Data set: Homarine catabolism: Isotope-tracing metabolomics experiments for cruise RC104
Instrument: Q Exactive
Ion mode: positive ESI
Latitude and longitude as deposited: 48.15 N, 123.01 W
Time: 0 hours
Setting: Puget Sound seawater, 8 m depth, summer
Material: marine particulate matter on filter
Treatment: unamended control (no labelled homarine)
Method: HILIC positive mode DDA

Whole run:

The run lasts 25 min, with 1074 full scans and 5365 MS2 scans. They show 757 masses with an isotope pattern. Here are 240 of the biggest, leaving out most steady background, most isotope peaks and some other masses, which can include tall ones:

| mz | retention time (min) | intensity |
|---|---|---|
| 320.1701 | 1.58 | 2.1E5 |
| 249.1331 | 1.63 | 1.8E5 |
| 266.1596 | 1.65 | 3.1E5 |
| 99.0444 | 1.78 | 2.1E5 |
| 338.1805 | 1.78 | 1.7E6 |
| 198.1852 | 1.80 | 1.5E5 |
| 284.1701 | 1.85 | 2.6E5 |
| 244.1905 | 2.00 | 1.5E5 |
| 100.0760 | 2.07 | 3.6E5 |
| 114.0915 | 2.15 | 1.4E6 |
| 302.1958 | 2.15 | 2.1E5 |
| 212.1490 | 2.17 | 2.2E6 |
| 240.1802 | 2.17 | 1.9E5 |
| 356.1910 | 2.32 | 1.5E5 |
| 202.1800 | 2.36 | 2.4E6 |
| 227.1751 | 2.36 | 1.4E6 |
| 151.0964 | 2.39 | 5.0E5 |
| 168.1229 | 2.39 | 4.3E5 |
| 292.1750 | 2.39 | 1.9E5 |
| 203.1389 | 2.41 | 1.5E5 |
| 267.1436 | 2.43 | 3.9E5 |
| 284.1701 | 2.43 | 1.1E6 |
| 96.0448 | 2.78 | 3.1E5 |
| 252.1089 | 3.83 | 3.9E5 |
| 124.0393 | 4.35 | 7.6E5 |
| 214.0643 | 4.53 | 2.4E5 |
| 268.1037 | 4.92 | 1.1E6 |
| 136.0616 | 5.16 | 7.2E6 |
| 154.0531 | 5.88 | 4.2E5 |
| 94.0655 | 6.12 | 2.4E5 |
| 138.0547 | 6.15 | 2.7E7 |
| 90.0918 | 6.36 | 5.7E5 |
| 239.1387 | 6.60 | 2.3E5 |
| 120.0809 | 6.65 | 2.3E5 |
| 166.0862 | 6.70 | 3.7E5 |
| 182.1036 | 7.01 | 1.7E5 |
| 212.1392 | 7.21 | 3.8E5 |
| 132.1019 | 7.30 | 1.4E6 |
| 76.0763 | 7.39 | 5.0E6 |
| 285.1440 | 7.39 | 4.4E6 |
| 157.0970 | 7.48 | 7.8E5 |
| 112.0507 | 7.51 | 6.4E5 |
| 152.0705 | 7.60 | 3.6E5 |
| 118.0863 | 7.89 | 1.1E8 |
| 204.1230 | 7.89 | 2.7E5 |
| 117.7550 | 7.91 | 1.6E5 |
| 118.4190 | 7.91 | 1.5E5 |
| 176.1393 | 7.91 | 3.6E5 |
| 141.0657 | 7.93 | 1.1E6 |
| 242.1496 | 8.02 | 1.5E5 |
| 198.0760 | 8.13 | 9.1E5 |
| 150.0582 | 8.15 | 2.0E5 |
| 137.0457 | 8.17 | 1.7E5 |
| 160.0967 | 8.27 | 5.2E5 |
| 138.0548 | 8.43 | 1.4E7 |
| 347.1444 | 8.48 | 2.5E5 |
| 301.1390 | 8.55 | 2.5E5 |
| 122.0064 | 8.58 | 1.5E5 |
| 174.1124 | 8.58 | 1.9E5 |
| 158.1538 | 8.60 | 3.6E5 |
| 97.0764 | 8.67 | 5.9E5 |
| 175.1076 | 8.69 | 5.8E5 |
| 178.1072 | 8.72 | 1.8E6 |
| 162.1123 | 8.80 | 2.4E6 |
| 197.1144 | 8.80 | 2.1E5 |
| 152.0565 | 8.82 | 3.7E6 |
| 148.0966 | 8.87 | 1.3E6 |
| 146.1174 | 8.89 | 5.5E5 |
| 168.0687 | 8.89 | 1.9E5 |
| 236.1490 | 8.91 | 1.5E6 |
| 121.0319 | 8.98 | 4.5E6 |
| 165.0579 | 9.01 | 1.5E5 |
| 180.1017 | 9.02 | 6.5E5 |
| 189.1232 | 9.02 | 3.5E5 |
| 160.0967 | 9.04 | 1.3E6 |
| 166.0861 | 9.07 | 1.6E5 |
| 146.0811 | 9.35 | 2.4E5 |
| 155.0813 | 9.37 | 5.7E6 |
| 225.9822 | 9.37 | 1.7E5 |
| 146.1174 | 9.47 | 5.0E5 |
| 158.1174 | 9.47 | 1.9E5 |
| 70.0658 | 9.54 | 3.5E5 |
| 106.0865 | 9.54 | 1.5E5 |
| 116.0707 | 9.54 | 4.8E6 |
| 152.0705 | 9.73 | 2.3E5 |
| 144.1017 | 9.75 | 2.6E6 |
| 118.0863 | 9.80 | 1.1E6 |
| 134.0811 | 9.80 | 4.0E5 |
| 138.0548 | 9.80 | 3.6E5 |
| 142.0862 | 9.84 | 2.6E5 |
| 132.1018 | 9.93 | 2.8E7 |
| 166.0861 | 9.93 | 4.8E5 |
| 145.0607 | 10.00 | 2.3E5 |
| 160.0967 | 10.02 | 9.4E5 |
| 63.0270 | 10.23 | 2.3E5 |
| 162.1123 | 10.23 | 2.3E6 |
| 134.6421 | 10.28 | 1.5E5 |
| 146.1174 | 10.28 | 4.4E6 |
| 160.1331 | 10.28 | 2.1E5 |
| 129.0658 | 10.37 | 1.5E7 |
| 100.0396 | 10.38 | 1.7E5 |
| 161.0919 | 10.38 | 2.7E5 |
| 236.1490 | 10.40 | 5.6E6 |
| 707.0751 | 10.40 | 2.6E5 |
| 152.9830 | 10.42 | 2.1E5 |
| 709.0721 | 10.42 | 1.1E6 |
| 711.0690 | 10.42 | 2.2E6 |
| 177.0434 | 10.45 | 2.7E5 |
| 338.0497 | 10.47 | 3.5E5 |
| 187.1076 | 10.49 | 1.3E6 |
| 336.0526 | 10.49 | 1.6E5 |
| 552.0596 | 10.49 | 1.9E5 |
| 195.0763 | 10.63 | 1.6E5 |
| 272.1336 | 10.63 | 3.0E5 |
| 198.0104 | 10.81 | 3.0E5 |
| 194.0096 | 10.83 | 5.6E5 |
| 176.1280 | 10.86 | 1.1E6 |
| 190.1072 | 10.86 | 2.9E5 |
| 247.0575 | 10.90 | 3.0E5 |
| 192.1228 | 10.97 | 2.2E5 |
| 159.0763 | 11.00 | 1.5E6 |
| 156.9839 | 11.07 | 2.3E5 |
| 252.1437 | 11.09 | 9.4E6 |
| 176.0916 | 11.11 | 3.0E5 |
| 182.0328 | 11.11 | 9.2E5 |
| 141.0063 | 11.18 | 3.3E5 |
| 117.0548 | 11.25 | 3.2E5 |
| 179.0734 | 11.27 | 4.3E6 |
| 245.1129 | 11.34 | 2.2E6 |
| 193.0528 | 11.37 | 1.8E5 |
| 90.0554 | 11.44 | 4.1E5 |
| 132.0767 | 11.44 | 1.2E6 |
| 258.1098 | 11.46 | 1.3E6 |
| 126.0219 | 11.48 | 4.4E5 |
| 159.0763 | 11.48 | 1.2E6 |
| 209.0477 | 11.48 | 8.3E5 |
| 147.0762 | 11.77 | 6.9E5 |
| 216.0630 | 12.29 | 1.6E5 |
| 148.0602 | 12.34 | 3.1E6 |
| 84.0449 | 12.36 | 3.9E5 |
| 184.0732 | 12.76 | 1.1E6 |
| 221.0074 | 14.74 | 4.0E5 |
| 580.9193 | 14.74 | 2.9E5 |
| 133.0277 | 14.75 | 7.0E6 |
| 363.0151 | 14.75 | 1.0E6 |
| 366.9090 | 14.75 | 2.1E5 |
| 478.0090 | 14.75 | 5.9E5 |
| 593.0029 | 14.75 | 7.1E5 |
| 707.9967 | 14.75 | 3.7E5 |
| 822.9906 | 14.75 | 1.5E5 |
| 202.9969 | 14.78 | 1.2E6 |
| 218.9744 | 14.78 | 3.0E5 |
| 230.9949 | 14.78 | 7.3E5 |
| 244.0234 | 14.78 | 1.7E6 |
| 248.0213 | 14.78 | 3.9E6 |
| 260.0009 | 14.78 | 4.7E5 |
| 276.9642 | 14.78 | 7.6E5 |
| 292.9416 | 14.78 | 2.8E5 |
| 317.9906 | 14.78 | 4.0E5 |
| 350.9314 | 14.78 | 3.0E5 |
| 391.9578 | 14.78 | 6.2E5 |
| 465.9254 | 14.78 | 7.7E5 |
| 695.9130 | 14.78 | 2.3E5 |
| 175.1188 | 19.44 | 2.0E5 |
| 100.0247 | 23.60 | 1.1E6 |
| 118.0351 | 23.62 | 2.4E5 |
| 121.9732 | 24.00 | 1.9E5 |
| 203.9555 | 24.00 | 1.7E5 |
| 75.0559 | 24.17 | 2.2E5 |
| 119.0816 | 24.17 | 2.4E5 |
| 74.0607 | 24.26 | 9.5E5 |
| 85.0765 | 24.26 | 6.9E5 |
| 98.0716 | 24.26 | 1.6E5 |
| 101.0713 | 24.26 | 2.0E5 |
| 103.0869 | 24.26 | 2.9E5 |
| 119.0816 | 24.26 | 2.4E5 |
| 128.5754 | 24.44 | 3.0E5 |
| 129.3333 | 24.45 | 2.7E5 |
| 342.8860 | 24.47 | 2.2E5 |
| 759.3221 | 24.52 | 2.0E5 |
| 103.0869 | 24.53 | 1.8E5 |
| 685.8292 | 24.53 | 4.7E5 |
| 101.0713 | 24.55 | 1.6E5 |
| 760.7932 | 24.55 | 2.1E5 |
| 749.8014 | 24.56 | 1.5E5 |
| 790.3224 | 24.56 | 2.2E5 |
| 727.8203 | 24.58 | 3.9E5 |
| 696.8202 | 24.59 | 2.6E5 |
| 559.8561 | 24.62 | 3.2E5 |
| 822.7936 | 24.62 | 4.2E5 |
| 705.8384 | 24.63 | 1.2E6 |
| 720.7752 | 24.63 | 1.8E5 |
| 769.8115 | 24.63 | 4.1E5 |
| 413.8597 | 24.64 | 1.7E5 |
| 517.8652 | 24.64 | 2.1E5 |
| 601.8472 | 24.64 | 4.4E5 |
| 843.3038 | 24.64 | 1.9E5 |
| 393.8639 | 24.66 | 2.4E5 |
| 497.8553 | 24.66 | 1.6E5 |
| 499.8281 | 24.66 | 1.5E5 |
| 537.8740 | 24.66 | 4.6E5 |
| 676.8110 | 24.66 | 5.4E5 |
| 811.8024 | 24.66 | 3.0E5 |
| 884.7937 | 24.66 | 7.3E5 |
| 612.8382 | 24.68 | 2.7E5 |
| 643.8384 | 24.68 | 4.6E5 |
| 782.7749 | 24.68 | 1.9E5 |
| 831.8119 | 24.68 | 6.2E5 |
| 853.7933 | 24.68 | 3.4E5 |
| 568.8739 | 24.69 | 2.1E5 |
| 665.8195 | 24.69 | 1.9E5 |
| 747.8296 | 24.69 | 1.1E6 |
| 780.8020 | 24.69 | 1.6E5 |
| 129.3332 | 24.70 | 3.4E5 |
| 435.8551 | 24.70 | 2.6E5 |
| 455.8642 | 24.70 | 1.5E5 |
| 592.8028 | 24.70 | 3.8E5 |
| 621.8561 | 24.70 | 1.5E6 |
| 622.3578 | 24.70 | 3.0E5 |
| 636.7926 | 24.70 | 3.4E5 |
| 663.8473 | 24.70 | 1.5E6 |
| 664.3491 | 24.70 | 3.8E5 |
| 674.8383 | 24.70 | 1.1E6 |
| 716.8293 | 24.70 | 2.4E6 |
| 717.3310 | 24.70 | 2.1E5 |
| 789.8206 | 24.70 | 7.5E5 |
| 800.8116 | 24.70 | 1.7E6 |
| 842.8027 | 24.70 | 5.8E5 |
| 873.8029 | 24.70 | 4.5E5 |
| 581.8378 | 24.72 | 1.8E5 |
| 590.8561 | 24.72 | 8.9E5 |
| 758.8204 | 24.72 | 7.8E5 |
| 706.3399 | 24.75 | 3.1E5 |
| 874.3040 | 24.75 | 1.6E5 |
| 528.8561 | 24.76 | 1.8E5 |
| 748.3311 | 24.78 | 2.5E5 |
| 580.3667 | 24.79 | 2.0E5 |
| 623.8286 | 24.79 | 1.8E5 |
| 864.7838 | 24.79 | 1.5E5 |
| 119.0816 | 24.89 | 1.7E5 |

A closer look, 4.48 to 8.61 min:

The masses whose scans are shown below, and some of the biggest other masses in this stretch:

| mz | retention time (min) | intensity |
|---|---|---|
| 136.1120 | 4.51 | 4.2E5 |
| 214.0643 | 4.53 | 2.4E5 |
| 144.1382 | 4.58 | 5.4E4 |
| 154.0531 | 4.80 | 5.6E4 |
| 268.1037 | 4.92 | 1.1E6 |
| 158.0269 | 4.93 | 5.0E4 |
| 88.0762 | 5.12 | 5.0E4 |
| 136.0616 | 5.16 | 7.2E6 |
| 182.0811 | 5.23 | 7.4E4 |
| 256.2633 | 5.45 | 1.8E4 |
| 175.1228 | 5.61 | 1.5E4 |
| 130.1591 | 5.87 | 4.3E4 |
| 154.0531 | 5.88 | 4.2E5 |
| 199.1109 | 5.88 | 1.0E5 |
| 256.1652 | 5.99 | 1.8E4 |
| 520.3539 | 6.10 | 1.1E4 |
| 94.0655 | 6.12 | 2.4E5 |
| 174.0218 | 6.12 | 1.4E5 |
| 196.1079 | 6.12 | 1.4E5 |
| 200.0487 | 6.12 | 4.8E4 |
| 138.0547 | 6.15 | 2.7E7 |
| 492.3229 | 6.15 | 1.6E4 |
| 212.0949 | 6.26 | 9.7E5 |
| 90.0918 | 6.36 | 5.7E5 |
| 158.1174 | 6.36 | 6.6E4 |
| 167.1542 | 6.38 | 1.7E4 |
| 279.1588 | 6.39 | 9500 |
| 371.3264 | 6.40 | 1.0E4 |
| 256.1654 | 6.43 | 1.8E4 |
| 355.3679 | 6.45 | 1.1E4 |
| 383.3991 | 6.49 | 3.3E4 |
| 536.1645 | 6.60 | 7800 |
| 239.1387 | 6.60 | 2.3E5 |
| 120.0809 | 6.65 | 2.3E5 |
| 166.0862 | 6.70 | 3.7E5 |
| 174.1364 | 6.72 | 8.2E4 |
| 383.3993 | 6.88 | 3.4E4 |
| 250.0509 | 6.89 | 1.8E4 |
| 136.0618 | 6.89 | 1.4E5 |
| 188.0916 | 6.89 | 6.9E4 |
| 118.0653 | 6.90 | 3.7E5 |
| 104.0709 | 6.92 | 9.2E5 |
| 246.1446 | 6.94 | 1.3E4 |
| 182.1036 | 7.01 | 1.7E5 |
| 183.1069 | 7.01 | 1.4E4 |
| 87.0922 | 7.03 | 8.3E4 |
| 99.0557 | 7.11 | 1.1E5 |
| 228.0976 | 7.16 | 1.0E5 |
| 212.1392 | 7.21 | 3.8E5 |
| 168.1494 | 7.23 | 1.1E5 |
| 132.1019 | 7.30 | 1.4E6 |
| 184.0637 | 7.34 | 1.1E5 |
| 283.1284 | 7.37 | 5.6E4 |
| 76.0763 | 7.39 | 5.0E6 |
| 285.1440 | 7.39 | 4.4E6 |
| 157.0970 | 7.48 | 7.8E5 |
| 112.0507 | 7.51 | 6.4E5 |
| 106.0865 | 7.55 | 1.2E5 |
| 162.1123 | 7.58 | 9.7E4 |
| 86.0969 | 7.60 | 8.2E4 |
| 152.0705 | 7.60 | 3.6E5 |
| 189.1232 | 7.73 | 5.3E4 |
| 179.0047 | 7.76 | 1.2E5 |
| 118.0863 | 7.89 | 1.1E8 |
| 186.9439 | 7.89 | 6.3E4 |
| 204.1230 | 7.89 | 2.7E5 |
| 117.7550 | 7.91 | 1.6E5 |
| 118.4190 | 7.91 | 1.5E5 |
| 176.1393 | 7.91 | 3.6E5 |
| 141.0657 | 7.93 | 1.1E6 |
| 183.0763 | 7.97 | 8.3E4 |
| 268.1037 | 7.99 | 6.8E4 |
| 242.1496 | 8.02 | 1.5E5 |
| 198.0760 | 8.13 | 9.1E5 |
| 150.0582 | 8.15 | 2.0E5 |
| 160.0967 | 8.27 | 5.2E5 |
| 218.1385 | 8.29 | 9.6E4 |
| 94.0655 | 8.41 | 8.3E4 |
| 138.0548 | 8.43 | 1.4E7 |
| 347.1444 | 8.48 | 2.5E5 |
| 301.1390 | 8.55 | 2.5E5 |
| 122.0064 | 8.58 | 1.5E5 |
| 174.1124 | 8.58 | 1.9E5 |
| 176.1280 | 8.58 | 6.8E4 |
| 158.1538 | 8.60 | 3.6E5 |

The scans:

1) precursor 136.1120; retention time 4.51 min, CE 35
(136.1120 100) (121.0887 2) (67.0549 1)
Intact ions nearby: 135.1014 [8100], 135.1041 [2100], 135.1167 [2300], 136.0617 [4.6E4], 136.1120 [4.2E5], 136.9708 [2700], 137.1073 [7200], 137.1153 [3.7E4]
The ion is C9H14N+. (p = 1.00).
Fragment ions: m/z 67.0549 C5H7+ (loss of C4H7N); m/z 121.0887 C8H11N+•; m/z 136.1120 C9H14N+ precursor

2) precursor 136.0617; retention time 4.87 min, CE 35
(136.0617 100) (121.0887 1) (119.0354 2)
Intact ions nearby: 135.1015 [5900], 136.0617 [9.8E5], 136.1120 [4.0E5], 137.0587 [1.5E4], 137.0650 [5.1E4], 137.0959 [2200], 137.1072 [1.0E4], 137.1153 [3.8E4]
The ion is C5H6N5+. (p = 0.99).
Fragment ions: m/z 119.0354 C5H3N4+ (loss of NH3); m/z 136.0617 C5H6N5+ precursor

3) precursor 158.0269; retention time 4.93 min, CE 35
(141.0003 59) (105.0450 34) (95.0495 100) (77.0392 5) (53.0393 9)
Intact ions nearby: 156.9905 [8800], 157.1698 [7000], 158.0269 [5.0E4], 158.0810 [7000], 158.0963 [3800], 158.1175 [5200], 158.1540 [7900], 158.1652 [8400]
The ion is C6H8NO2S+. (p = 1.00).
Fragment ions: m/z 53.0393 C4H5+; m/z 77.0392 C6H5+ (loss of H3NO2S); m/z 95.0495 C6H7O+ (loss of HNOS); m/z 141.0003 C6H5O2S+ (loss of NH3)

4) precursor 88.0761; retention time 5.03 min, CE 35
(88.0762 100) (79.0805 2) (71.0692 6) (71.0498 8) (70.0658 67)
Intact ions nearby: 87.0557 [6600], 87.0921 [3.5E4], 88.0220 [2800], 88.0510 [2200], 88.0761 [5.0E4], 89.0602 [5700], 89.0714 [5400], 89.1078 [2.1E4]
The ion is C4H10NO+. (p = 0.91).
Fragment ions: m/z 70.0658 C4H8N+ (loss of H2O); m/z 71.0498 C4H7O+ (loss of NH3); m/z 88.0762 C4H10NO+ precursor
Possible structures for C4H9NO [M+H]+ (probability): 3-methylazetidin-2-ol, CC1CNC1O (0.07); 3-aminobut-3-en-2-ol, C=C(N)C(C)O (0.07); 2-(1-Aziridinyl)ethanol, OCCN1CC1 (0.06); 2-aminobut-3-en-2-ol, C=CC(C)(N)O (0.04); other (0.76)

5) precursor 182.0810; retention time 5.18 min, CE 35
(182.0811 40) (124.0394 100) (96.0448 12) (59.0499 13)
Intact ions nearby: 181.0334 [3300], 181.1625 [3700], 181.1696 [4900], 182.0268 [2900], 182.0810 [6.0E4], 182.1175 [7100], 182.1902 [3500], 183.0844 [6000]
C9H12NO3+; most likely C9H11NO3 as [M+H]+. No structure assigned. (p = 0.91).
Fragment ions: m/z 59.0499 C3H7O+; m/z 96.0448 C5H6NO+ (loss of C4H6O2); m/z 124.0394 C6H6NO2+ (loss of C3H6O); m/z 182.0811 C9H12NO3+ precursor
Possible structures for C9H11NO3 [M+H]+ (probability): 2-methoxyethyl pyridine-2-carboxylate, COCCOC(=O)c1ccccn1 (0.19); 3-hydroxypropyl pyridine-2-carboxylate, O=C(OCCCO)c1ccccn1 (0.06); other (0.75)

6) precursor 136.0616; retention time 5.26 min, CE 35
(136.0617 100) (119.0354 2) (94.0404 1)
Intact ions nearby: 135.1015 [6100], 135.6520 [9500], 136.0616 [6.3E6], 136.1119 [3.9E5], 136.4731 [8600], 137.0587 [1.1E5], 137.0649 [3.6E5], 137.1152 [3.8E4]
The ion is C5H6N5+. (p = 1.00).
Fragment ions: m/z 94.0404 C4H4N3+ (loss of CH2N2); m/z 119.0354 C5H3N4+ (loss of NH3); m/z 136.0617 C5H6N5+ precursor

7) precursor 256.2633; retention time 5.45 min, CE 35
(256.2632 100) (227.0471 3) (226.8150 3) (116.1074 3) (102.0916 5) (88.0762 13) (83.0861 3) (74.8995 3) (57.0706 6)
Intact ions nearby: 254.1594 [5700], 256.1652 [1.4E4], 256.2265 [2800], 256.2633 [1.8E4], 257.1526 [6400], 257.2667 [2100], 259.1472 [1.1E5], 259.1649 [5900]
C16H34NO+; most likely C16H33NO as [M+H]+. No structure assigned. (p = 0.93).
Fragment ions: m/z 57.0706 C4H9+; m/z 83.0861 C6H11+; m/z 88.0762 C4H10NO+; m/z 102.0916 C5H12NO+; m/z 116.1074 C6H14NO+; m/z 256.2632 C16H34NO+ precursor
Possible structures for C16H33NO [M+H]+ (probability): Palmitamide, CCCCCCCCCCCCCCCC(N)=O (0.21); 4-Dodecylmorpholine, CCCCCCCCCCCCN1CCOCC1 (0.04); other (0.75)

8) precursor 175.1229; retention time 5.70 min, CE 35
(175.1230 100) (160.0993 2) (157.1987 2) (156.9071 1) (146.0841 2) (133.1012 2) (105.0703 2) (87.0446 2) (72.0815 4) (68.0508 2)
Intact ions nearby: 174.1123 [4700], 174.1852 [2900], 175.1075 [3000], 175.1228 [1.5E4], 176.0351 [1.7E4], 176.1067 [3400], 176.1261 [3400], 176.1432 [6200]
The ion is C11H15N2+. (p = 0.97).
Fragment ions: m/z 72.0815 C4H10N+; m/z 105.0703 C8H9+ (loss of C3H6N2); m/z 133.1012 C10H13+ (loss of CH2N2); m/z 146.0841 C9H10N2+•; m/z 160.0993 C10H12N2+•; m/z 175.1230 C11H15N2+ precursor

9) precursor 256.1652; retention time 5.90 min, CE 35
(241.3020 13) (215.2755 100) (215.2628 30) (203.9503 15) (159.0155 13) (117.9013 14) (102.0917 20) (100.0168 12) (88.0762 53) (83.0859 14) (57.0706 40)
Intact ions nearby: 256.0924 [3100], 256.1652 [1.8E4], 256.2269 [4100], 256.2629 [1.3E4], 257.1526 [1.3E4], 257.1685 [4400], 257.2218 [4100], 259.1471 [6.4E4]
Best ion formula, uncertain: C12H22N3O3+. This scan alone may not settle the call. The spectrum may be mixed.

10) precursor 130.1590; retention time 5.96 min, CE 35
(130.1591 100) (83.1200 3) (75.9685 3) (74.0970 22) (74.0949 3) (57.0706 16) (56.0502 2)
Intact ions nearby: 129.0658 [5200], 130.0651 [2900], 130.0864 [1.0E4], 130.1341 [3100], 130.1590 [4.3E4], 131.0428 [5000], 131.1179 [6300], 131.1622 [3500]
The ion is C8H20N+. (p = 1.00). Likely class: Organonitrogen compounds.
Fragment ions: m/z 57.0706 C4H9+ (loss of C4H11N); m/z 74.0970 C4H12N+ (loss of C4H8); m/z 130.1591 C8H20N+ precursor

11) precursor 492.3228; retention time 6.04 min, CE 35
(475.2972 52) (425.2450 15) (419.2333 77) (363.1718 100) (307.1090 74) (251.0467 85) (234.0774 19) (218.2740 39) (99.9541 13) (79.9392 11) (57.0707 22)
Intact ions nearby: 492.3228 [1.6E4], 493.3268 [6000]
C28H47NO4P+; most likely C28H43O4P as [M+NH4]+. No structure assigned. (p = 0.92).
Fragment ions: m/z 57.0707 C4H9+; m/z 251.0467 C12H12O4P+; m/z 363.1718 C20H28O4P+; m/z 475.2972 C28H44O4P+ (loss of NH3)
Possible structures for C28H43O4P [M+NH4]+ (probability): bis(2,4-ditert-butylphenyl) hydrogen phosphate, CC(C)(C)c1ccc(OP(=O)(O)Oc2ccc(C(C)(C)C)cc2C(C)(C)C)c(C(C)(C)C)c1 (0.53); bis(2,6-ditert-butylphenyl) hydrogen phosphate, CC(C)(C)c1cccc(C(C)(C)C)c1OP(=O)(O)Oc1c(C(C)(C)C)cccc1C(C)(C)C (0.04); bis(3,5-ditert-butylphenyl) hydrogen phosphate, CC(C)(C)c1cc(OP(=O)(O)Oc2cc(C(C)(C)C)cc(C(C)(C)C)c2)cc(C(C)(C)C)c1 (0.03); other (0.40)

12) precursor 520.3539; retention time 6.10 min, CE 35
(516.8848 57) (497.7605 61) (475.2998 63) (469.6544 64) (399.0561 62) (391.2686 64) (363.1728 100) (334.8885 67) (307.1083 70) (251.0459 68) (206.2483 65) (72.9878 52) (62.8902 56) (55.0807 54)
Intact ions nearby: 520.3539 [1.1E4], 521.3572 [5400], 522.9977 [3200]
Best ion formula, uncertain: C30H51NO4P+. This scan alone may not settle the call. Some main peaks are unassigned, so the spectrum may be mixed.

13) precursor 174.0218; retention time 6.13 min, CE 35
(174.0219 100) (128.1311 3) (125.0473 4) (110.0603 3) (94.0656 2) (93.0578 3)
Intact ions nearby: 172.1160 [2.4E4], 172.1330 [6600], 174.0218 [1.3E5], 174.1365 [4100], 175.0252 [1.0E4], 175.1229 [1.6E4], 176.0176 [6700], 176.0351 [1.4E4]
C6H8NO3S+; most likely C6H7NO3S as [M+H]+. No structure assigned. (p = 0.98).
Fragment ions: m/z 93.0578 C6H7N+•; m/z 94.0656 C6H8N+ (loss of SO3); m/z 110.0603 C6H8NO+ (loss of O2S); m/z 125.0473 C6H7NO2+•; m/z 174.0219 C6H8NO3S+ precursor
Possible structures (probability): 6-methylpyridine-3-sulfonic acid, Cc1ccc(S(=O)(=O)O)cn1 as [M+H]+ (0.10); Metanilic acid, Nc1cccc(S(=O)(=O)O)c1 as [M+H]+ (0.08); Sulfanilic acid, Nc1ccc(S(=O)(=O)O)cc1 as [M+H]+ (0.06); 1-methylpyridin-1-ium-4-sulfonic acid, C[n+]1ccc(S(=O)(=O)O)cc1 as [M]+ (0.04); other (0.72)

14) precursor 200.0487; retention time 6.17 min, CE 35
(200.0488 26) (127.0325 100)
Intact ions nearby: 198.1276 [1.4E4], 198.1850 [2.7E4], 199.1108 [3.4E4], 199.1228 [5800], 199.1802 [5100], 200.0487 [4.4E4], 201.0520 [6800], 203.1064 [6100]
The ion is C7H10N3O2S+. (p = 0.92).
Fragment ions: m/z 127.0325 C5H7N2S+ (loss of C2H3NO2); m/z 200.0488 C7H10N3O2S+ precursor

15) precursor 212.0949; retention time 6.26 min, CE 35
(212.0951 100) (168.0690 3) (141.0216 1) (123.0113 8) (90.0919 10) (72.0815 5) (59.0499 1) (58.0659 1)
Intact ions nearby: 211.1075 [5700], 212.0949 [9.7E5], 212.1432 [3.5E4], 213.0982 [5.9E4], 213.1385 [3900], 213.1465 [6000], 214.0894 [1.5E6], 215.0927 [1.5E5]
The ion is C7H18NO4S+. (p = 1.00). Likely class: Organic sulfonic acids and derivatives.
Fragment ions: m/z 58.0659 C3H8N+; m/z 59.0499 C3H7O+; m/z 72.0815 C4H10N+; m/z 90.0919 C4H12NO+; m/z 123.0113 C3H7O3S+ (loss of C4H11NO); m/z 141.0216 C3H9O4S+ (loss of C4H9N); m/z 168.0690 C5H14NO3S+ (loss of C2H4O); m/z 212.0951 C7H18NO4S+ precursor

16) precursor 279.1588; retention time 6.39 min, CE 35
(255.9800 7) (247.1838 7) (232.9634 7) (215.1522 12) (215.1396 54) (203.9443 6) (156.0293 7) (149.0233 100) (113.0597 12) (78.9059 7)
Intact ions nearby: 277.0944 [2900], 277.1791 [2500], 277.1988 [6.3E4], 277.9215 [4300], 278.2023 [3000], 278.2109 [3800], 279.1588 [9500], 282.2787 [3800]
C16H23O4+; most likely C16H22O4 as [M+H]+. No structure assigned. (p = 0.74). Likely class: Benzene and substituted derivatives.
Fragment ions: m/z 113.0597 C6H9O2+; m/z 149.0233 C8H5O3+
Possible structures for C16H22O4 [M+H]+ (probability): Octyl hydrogen phthalate, CCCCCCCCOC(=O)c1ccccc1C(=O)O (0.21); Diisobutyl phthalate, CC(C)COC(=O)c1ccccc1C(=O)OCC(C)C (0.05); Dibutyl phthalate, CCCCOC(=O)c1ccccc1C(=O)OCCCC (0.04); other (0.70)

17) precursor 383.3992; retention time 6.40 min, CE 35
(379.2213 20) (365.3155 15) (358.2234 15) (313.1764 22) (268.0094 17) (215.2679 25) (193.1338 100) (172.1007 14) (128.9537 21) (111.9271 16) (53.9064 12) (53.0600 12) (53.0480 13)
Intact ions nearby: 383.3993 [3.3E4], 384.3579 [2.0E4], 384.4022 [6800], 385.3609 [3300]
Tentative formulas, best first: C24H51N2O+, score 0.14. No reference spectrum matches.

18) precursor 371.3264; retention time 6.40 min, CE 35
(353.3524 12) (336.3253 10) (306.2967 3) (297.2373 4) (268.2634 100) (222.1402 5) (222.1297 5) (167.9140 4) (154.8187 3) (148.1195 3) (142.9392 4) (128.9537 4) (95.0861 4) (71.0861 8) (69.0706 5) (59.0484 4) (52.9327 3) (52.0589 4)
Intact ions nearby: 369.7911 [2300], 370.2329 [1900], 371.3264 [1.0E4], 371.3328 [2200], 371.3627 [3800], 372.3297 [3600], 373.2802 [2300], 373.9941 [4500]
The ion is C21H43N2O3+. This scan alone may not settle the call. (p = 0.97).
Fragment ions: m/z 69.0706 C5H9+; m/z 71.0861 C5H11+; m/z 268.2634 C17H34NO+

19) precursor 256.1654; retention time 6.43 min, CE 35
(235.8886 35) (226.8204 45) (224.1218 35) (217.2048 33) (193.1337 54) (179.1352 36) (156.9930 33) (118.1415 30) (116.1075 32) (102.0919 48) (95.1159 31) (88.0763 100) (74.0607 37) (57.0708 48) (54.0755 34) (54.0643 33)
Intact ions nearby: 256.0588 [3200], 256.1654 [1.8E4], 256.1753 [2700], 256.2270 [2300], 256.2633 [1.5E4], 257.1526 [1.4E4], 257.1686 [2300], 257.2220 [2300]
Best ion formula, uncertain: C12H22N3O3+. This scan alone may not settle the call. The spectrum may be mixed.

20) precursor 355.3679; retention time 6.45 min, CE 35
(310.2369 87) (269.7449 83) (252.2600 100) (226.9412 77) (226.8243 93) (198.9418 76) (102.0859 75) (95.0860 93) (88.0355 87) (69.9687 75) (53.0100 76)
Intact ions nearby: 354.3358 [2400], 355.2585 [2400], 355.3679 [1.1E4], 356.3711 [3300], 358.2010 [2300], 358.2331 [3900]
The ion is C22H47N2O+. Another ion of the same compound would help confirm this. Some main peaks are unassigned, so the spectrum may be mixed.

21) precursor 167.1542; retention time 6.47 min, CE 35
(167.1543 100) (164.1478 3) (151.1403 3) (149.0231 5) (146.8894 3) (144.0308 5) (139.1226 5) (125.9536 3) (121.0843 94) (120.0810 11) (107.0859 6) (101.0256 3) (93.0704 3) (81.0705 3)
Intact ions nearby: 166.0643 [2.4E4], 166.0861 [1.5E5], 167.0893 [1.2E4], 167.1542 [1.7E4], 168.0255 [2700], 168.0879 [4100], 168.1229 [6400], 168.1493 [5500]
Best ion formula, uncertain: C10H19N2+. Some main peaks are unassigned, so the spectrum may be mixed.

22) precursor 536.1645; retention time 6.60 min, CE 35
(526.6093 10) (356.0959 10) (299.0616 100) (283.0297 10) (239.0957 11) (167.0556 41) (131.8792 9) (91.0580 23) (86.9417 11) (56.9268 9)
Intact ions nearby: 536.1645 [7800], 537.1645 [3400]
Likely siloxane background ion. (p = 0.95)

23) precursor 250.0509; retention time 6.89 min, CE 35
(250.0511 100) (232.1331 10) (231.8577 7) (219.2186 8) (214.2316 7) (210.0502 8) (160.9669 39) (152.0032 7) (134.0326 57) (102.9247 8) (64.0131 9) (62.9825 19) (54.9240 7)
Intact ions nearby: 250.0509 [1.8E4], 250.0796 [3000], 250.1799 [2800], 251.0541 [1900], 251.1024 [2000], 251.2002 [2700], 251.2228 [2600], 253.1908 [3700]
The ion is C7H17KNO4S+. Another ion of the same compound would help confirm this.

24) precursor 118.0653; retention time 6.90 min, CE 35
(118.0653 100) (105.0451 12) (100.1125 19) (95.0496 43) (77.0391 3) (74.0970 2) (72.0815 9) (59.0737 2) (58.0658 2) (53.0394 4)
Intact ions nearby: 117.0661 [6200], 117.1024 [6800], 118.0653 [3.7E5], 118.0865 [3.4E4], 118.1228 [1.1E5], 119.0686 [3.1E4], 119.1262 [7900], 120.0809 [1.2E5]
The ion is C8H8N+.

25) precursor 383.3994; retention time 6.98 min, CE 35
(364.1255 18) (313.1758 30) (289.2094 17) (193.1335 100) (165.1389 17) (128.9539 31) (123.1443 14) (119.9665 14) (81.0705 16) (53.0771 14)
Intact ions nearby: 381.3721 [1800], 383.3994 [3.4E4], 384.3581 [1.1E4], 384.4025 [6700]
Low-mass fragments fit 165.1389 C10H17N2+, 81.0705 C6H9+. No confident formula. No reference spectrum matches.

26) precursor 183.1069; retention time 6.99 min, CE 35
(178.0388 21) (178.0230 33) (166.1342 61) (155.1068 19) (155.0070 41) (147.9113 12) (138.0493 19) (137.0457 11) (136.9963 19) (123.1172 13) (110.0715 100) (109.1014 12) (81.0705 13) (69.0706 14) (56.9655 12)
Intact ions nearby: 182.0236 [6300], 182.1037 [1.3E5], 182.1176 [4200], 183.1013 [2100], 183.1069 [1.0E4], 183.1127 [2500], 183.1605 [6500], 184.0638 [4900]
Best ion formula, uncertain: C7H12N5O+. The selected precursor is its M+1 isotope peak. The spectrum may be mixed.

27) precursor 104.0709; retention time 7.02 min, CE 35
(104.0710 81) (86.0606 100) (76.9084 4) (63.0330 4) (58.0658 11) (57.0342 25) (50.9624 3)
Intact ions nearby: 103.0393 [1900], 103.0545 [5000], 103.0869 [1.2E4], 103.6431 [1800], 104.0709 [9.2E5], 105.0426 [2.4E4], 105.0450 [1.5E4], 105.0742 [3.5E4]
[M+H]+ of C4H9NO2, probably 3-aminoisobutanoic acid, CC(CN)C(=O)O. (p = 0.80).
Fragment ions: m/z 57.0342 C3H5O+ (loss of CH5NO); m/z 58.0658 C3H8N+ (loss of CH2O2); m/z 86.0606 C4H8NO+ (loss of H2O); m/z 104.0710 C4H10NO2+ precursor
Possible structures for C4H9NO2 [M+H]+ (probability): 3-aminoisobutanoic acid, CC(CN)C(=O)O (0.80); other (0.20)

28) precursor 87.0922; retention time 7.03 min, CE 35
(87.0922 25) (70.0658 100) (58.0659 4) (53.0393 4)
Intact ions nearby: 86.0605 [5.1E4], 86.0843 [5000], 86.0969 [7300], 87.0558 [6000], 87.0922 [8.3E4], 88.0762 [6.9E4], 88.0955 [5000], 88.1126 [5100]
C4H11N2+; most likely C4H10N2 as [M+H]+. No structure assigned. (p = 0.87).
Fragment ions: m/z 70.0658 C4H8N+ (loss of NH3); m/z 87.0922 C4H11N2+ precursor

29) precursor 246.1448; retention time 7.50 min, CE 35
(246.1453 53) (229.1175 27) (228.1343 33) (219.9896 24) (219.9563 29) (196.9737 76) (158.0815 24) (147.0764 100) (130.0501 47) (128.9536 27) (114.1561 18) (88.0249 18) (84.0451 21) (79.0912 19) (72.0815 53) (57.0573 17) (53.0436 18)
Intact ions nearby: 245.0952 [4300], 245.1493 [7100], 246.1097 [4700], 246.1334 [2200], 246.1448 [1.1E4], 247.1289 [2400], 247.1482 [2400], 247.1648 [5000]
Best ion formula, uncertain: C10H20N3O4+. (p = 0.70). Likely class: Carboxylic acids and derivatives.
Fragment ions: m/z 72.0815 C4H10N+; m/z 84.0451 C4H6NO+; m/z 130.0501 C5H8NO3+; m/z 147.0764 C5H11N2O3+ (loss of C5H9NO); m/z 158.0815 C7H12NO3+ (loss of C3H8N2O); m/z 228.1343 C10H18N3O3+ (loss of H2O); m/z 246.1453 C10H20N3O4+ precursor
Possible structures for C10H19N3O4 [M+H]+ (probability): H-Val-Gln-OH, CC(C)C(N)C(=O)NC(CCC(N)=O)C(=O)O (0.34); other (0.66)

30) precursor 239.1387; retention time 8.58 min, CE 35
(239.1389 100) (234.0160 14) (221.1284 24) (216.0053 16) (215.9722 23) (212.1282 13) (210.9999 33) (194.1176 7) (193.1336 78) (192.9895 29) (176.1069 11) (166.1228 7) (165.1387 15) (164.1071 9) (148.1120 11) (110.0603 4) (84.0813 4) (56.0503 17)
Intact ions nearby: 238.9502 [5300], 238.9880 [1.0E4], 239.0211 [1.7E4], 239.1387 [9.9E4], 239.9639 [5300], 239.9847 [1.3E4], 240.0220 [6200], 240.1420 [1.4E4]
Best ion formula, uncertain: C12H19N2O3+. (p = 0.71).
Fragment ions: m/z 56.0503 C3H6N+; m/z 84.0813 C5H10N+; m/z 110.0603 C6H8NO+; m/z 148.1120 C10H14N+ (loss of C2H5NO3); m/z 164.1071 C10H14NO+ (loss of C2H5NO2); m/z 165.1387 C10H17N2+ (loss of C2H2O3); m/z 166.1228 C10H16NO+ (loss of C2H3NO2); m/z 176.1069 C11H14NO+ (loss of CH5NO2); m/z 193.1336 C11H17N2O+ (loss of CH2O2); m/z 194.1176 C11H16NO2+ (loss of CH3NO); m/z 212.1282 C11H18NO3+ (loss of HCN); m/z 221.1284 C12H17N2O2+ (loss of H2O); m/z 239.1389 C12H19N2O3+ precursor

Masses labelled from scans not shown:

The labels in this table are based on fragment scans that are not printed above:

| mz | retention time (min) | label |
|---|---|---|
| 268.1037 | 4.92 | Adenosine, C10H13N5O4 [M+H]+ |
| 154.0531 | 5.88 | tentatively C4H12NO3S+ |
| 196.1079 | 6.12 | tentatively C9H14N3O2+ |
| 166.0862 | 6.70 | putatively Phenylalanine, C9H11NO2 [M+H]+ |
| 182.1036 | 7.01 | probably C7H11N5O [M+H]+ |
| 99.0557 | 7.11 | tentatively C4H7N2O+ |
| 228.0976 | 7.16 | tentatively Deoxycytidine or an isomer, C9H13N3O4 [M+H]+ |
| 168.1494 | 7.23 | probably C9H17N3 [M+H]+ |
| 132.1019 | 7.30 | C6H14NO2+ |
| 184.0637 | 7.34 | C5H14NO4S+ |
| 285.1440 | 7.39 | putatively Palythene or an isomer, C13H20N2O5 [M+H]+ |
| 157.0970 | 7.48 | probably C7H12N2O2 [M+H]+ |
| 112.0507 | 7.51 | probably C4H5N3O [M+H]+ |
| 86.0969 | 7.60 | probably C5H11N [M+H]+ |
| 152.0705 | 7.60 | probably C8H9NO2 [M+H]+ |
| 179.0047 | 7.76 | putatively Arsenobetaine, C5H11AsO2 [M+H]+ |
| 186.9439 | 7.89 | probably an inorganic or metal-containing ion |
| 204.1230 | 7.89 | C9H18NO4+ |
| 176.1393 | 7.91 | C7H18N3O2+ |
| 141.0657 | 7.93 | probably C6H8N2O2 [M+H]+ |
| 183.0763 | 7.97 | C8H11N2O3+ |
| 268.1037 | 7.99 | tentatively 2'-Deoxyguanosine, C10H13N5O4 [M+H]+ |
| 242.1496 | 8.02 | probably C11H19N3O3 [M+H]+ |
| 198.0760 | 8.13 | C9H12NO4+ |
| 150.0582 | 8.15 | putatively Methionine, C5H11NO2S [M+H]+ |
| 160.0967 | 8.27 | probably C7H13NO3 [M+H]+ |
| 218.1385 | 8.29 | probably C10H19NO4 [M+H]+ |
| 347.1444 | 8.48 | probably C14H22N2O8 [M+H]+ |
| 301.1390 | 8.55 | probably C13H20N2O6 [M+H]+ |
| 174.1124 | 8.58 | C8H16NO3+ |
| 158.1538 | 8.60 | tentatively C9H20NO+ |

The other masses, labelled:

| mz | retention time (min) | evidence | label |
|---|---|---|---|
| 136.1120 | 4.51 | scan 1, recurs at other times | C9H14N+ (perhaps background, or a peak's tail) |
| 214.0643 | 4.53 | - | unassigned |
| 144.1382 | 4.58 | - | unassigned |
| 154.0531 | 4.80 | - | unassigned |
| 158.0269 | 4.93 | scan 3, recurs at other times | C6H8NO2S+ (perhaps background, or a peak's tail) |
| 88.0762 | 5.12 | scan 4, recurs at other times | C4H10NO+ (perhaps background, or a peak's tail) |
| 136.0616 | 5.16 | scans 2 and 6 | C5H6N5+ |
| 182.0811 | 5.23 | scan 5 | probably C9H11NO3 [M+H]+ |
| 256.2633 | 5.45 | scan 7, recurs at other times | probably C16H33NO [M+H]+ (perhaps background, or a peak's tail) |
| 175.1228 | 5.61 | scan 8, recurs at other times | C11H15N2+ (perhaps background, or a peak's tail) |
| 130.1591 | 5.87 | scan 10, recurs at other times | C8H20N+ (perhaps background, or a peak's tail) |
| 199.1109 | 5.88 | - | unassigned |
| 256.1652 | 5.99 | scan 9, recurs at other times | tentatively C12H22N3O3+ (the spectrum may be mixed) (perhaps background, or a peak's tail) |
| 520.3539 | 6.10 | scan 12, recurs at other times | tentatively C30H51NO4P+ (the spectrum may be mixed) (perhaps background, or a peak's tail) |
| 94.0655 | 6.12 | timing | probably an in-source fragment of the molecule that gives 174.0218 (C6H7NO3S) |
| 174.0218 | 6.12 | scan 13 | probably C6H7NO3S [M+H]+ |
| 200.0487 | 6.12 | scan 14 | C7H10N3O2S+ |
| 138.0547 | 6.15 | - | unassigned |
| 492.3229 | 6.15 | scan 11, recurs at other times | probably C28H43O4P [M+NH4]+ (perhaps background, or a peak's tail) |
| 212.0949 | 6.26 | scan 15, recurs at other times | C7H18NO4S+ (perhaps background, or a peak's tail) |
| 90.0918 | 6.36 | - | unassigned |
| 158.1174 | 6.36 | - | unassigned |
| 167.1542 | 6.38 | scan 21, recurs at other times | tentatively C10H19N2+ (the spectrum may be mixed) (perhaps background, or a peak's tail) |
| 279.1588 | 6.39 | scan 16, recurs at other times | probably C16H22O4 [M+H]+ (perhaps background, or a peak's tail) |
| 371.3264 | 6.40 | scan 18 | probably C21H43N2O3+ |
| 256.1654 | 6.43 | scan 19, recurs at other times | tentatively C12H22N3O3+ (the spectrum may be mixed) (perhaps background, or a peak's tail) |
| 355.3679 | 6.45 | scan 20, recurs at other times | probably C22H47N2O+ (the spectrum may be mixed) (perhaps background, or a peak's tail) |
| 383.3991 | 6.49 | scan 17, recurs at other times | unassigned (perhaps background, or a peak's tail) |
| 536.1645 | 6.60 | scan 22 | probably a siloxane background ion |
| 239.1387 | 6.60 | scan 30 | tentatively C12H19N2O3+ |
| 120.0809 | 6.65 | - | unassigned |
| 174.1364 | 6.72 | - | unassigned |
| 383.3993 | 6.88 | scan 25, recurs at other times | unassigned (perhaps background, or a peak's tail) |
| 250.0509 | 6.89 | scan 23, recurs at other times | probably C7H17KNO4S+ (perhaps background, or a peak's tail) |
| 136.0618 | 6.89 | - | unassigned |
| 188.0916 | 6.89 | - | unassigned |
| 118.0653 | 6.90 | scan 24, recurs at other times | probably C8H8N+ (perhaps background, or a peak's tail) |
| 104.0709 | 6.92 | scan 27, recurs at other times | likely 3-aminoisobutanoic acid, C4H9NO2 [M+H]+ (perhaps background, or a peak's tail) |
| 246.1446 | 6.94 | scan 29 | tentatively C10H20N3O4+ |
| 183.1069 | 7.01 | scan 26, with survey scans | probably an isotope peak of 182.1036 |
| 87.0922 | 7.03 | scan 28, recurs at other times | probably C4H10N2 [M+H]+ (perhaps background, or a peak's tail) |
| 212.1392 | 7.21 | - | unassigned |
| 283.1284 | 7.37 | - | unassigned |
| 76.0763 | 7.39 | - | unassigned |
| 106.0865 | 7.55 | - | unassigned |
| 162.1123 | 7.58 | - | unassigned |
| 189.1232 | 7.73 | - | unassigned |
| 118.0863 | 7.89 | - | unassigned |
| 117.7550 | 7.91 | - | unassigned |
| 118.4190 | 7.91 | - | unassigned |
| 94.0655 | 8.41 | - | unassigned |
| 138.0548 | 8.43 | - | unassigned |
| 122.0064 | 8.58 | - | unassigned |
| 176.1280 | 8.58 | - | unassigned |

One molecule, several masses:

- At 6.12 min, 2 masses probably come from one molecule, C6H7NO3S: 174.0218 [M+H]+ and 94.0655 fragment.